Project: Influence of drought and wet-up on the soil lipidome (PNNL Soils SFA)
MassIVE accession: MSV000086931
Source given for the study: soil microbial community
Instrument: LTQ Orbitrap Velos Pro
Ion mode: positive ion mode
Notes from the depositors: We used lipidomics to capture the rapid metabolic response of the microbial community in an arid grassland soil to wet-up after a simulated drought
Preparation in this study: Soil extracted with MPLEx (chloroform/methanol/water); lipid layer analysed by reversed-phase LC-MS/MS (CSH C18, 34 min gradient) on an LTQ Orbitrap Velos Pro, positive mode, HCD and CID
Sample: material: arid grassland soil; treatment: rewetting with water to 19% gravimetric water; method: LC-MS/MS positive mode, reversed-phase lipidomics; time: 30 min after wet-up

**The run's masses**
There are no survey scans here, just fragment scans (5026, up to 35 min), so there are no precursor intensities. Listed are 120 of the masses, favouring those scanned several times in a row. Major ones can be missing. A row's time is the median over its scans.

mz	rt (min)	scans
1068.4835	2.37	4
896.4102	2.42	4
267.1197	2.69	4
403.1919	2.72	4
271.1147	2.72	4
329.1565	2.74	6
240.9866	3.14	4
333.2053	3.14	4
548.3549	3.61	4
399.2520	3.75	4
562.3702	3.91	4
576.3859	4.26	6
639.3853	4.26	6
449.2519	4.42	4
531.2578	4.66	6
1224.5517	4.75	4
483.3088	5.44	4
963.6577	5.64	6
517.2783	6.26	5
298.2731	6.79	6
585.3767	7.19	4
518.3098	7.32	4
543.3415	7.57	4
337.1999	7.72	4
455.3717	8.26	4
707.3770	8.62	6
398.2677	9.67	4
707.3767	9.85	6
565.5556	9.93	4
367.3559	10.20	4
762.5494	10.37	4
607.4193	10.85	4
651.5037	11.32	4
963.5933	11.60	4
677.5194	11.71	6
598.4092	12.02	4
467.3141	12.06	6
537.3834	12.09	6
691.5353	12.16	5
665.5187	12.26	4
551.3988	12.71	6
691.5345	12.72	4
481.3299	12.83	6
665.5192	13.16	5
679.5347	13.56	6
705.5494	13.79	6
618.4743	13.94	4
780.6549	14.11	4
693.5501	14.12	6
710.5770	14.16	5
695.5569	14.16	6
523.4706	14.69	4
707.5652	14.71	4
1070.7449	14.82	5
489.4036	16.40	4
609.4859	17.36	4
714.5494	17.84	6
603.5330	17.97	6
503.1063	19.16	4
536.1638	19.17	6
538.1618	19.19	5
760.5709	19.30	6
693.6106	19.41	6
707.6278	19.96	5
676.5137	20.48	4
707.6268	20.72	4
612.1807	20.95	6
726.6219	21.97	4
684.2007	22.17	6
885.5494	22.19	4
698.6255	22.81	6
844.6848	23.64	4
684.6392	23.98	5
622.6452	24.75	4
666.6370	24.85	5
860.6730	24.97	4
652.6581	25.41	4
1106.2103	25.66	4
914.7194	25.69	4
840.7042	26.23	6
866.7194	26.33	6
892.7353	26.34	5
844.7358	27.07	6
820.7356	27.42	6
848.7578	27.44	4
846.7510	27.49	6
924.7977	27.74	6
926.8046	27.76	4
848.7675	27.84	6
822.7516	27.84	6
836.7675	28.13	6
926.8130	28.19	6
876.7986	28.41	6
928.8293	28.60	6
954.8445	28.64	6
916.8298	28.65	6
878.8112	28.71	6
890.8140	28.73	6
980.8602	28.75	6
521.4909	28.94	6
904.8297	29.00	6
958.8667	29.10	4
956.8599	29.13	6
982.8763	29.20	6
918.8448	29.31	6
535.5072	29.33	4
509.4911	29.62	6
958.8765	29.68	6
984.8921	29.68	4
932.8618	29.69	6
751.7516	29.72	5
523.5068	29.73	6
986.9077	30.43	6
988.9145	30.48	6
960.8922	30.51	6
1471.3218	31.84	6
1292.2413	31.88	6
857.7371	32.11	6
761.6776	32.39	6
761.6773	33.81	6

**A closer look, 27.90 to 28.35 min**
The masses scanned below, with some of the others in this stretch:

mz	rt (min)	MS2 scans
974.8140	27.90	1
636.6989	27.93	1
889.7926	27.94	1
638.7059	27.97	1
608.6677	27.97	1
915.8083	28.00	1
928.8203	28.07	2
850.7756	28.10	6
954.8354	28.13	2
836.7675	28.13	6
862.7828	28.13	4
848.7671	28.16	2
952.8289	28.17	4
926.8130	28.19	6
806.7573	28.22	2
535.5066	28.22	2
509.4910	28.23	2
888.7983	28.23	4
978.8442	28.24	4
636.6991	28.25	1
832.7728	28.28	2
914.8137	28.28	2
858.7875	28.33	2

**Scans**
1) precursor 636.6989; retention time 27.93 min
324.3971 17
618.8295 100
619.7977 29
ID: Reads as inorganic or metal-containing ion. This scan alone may not settle the call. (p = 0.78)

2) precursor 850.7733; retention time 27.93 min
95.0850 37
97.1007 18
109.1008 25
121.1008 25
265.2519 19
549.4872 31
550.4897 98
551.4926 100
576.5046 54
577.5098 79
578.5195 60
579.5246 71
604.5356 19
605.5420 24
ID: The ion is C53H102NO6+. What was isolated is the M+2 isotope of that ion.

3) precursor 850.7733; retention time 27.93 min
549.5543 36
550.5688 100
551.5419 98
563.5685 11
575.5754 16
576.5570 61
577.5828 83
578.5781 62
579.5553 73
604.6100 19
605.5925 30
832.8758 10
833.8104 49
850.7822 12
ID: Ion formula probably C53H102NO6+. What was isolated is the M+2 isotope of that ion.

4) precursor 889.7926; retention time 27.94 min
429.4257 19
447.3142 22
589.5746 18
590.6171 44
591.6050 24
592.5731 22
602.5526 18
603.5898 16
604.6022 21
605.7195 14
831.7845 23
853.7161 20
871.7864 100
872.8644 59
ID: Ion formula probably C55H105N2O6+. This ion alone may not settle the call.

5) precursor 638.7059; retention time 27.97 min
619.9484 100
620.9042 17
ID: Reads as inorganic or metal-containing ion. This scan alone may not settle the call. (p = 0.78)

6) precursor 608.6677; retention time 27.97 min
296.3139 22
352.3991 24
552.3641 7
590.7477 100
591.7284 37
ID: Ion formula probably C41H86NO+. This scan alone may not settle the call.

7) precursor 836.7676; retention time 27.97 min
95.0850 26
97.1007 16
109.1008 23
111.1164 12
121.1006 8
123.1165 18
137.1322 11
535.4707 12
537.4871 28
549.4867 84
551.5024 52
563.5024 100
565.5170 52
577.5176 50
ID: Peaks explained: 563.5024 C36H67O4+, 549.4867 C35H65O4+. Lipid: TG 49:1 (C52H98O6, [M+NH4]+).

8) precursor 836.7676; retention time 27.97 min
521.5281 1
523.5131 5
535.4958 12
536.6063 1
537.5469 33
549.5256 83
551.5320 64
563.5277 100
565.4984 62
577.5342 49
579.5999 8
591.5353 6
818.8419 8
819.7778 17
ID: Ion formula probably C52H102NO6+.

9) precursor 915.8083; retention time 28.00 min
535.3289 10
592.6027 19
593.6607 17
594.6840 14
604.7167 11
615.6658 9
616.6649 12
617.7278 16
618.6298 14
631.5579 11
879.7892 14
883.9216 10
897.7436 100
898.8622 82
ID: Losses from the precursor: 2 H2O to 879.7892. Ion formula probably C57H107N2O6+. This ion alone may not settle the call.

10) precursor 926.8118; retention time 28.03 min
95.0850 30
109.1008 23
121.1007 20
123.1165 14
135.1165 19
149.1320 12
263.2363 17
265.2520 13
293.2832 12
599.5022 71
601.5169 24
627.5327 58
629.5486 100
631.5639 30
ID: Fragments: 629.5486 C41H73O4+, 627.5327 C41H71O4+, 599.5022 C39H67O4+. triacylglycerol; TG 56:5; C59H104O6; [M+NH4]+.

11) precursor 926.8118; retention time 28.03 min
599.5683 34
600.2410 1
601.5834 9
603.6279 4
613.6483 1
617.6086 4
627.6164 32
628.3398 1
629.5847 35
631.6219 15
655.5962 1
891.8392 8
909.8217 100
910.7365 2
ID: Ion formula probably C59H108NO6+. This scan alone may not settle the call.

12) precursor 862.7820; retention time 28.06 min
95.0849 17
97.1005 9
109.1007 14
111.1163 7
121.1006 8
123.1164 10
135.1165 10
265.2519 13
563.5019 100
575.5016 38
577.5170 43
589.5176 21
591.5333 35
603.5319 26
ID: Assigned product ions: 591.5333 C38H71O4+, 577.5170 C37H69O4+, 575.5016 C37H67O4+, 563.5019 C36H67O4+. Lipid: TG 51:2 (C54H100O6, [M+NH4]+).

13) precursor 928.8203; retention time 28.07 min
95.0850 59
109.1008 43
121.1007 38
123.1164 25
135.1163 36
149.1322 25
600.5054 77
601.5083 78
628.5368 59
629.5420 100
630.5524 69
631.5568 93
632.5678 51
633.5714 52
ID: The ion is C59H108NO6+. What was isolated is the M+2 isotope of that ion.

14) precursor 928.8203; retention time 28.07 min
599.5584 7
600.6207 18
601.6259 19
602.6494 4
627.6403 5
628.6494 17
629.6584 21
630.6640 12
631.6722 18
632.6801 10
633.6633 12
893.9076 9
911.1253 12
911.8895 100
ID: Ion formula probably C59H108NO6+. What was isolated is the M+2 isotope of that ion.

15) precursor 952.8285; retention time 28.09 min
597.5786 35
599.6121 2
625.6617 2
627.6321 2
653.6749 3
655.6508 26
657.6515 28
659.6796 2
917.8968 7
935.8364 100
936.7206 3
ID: Fragment formulas: 657.6515 C45H85O2+, 597.5786 C38H77O4+. Ion formula probably C61H110NO6+.

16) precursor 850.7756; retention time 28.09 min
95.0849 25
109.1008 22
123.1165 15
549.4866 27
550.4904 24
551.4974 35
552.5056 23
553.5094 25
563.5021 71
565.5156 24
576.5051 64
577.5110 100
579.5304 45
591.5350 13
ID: The ion is C53H102NO6+. (p = 0.95) Likely class: Glycerolipids. What was isolated is the M+2 isotope of that ion.

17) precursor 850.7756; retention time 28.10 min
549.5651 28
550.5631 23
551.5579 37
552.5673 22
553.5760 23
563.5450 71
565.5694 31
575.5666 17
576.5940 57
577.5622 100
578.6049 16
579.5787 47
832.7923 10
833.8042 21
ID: The ion is C53H102NO6+. What was isolated is the M+2 isotope of that ion.

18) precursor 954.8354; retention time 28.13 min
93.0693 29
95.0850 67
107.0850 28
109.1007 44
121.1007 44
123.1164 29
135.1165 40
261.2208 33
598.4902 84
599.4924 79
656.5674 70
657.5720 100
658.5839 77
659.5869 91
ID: Ion formula probably C61H110NO6+. What was isolated is the M+2 isotope of that ion.

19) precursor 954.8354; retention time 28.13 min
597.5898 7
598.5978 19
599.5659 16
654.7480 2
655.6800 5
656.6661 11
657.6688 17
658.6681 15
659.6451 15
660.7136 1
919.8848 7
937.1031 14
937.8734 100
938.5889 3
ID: The ion is C61H110NO6+. What was isolated is the M+2 isotope of that ion.

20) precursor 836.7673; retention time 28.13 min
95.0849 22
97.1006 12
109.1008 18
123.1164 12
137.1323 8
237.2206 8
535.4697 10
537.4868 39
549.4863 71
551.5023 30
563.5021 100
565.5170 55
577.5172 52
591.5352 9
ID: Peaks explained: 565.5170 C36H69O4+, 563.5021 C36H67O4+, 549.4863 C35H65O4+. [M+NH4]+ of TG 49:1, C52H98O6 (rule-based lipid annotation).

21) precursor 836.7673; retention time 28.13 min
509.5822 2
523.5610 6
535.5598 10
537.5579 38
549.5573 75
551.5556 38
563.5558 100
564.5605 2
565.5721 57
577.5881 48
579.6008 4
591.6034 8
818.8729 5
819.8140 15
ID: The ion is C52H102NO6+. This scan alone may not settle the call.

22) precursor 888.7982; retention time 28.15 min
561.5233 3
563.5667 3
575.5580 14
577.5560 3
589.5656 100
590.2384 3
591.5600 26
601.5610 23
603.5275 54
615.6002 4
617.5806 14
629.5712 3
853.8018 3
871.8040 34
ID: The ion is C56H106NO6+.

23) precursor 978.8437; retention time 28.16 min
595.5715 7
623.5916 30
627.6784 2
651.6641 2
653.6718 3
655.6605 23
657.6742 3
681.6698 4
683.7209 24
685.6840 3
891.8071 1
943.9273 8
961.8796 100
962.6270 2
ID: The ion is C63H112NO6+. This scan alone may not settle the call. Some main peaks are unassigned, so the spectrum may be mixed.

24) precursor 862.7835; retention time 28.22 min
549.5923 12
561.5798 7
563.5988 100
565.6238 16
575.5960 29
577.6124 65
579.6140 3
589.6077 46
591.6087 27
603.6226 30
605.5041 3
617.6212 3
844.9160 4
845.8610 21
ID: Ion formula probably C54H104NO6+. This scan alone may not settle the call. (p = 0.70)

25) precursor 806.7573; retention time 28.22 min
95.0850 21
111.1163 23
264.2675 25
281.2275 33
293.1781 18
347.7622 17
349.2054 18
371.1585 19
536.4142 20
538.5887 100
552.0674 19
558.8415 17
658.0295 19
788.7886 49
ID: Ion formula probably C51H100NO5+.

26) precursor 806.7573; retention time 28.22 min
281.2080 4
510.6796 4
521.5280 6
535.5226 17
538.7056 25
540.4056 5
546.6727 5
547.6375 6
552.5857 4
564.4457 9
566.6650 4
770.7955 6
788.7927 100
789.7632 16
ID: Ion formula probably C51H100NO5+. This scan alone may not settle the call.

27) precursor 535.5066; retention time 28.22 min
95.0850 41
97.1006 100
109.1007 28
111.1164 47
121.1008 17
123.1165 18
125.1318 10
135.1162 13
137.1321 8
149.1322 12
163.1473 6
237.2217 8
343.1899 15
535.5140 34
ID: Ion formula probably C35H67O3+. (p = 0.58)

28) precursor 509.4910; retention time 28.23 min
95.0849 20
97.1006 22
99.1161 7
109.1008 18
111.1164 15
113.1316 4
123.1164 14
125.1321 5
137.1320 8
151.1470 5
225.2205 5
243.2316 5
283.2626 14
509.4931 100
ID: Ion formula probably C33H65O3+. (p = 0.66)

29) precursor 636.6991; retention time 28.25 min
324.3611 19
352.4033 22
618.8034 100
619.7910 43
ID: Ion formula probably C43H90NO+.

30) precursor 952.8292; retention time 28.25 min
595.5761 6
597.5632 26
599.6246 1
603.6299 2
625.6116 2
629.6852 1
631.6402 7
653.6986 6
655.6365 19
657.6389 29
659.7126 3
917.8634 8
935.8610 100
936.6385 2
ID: Ion formula probably C61H110NO6+. Some main peaks are unassigned, so the spectrum may be mixed.

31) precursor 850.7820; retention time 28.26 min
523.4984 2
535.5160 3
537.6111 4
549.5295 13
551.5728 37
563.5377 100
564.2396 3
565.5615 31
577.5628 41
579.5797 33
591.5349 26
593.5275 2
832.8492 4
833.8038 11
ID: Ion formula probably C53H104NO6+.

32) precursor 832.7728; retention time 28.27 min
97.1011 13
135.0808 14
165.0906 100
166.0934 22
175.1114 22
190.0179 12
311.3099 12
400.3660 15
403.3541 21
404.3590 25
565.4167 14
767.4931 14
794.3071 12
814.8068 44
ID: Peaks explained: 175.1114 C12H15O+, 165.0906 C10H13O2+. Ion formula probably C53H102NO5+.

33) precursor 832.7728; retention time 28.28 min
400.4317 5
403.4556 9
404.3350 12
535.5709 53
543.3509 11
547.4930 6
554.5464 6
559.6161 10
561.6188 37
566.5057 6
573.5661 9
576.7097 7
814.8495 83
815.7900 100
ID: Ion formula probably C53H102NO5+.

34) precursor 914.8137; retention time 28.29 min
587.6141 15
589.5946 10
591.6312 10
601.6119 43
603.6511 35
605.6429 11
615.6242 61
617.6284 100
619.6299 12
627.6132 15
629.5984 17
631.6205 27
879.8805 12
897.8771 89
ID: Ion formula probably C58H108NO6+.

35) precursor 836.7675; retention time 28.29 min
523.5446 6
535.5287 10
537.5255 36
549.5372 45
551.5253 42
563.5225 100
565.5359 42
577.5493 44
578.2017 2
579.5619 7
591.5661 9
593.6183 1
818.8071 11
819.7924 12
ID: Ion formula probably C52H102NO6+.

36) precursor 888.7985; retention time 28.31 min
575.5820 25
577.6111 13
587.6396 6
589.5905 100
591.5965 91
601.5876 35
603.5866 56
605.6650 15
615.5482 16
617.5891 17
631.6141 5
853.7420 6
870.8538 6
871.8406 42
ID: Ion formula probably C56H106NO6+. This scan alone may not settle the call.

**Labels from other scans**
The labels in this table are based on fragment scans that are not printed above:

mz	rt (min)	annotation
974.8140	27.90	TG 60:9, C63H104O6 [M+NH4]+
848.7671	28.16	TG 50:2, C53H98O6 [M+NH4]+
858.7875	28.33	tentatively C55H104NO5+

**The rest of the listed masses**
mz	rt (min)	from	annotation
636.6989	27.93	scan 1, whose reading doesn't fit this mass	unlabelled
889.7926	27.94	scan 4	tentatively C55H105N2O6+
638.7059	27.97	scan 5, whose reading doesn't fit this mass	unlabelled
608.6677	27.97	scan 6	tentatively C41H86NO+
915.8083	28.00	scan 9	tentatively C57H107N2O6+
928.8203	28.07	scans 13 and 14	perhaps an isotope peak of C59H108NO6+
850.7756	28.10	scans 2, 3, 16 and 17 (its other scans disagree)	perhaps an isotope peak of C53H102NO6+
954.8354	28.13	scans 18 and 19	perhaps an isotope peak of C61H110NO6+
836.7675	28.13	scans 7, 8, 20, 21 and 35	TG 49:1, C52H98O6 [M+NH4]+
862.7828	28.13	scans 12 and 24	TG 51:2, C54H100O6 [M+NH4]+
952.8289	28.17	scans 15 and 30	tentatively C61H110NO6+
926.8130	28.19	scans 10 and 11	TG 56:5, C59H104O6 [M+NH4]+
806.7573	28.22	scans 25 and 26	tentatively C51H100NO5+
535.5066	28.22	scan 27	tentatively C35H67O3+
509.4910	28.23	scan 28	tentatively C33H65O3+
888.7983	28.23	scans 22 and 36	probably C56H106NO6+
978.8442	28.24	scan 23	probably C63H112NO6+ (the spectrum may be mixed)
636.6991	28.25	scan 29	tentatively C43H90NO+
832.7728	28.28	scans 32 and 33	tentatively C53H102NO5+
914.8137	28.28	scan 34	tentatively C58H108NO6+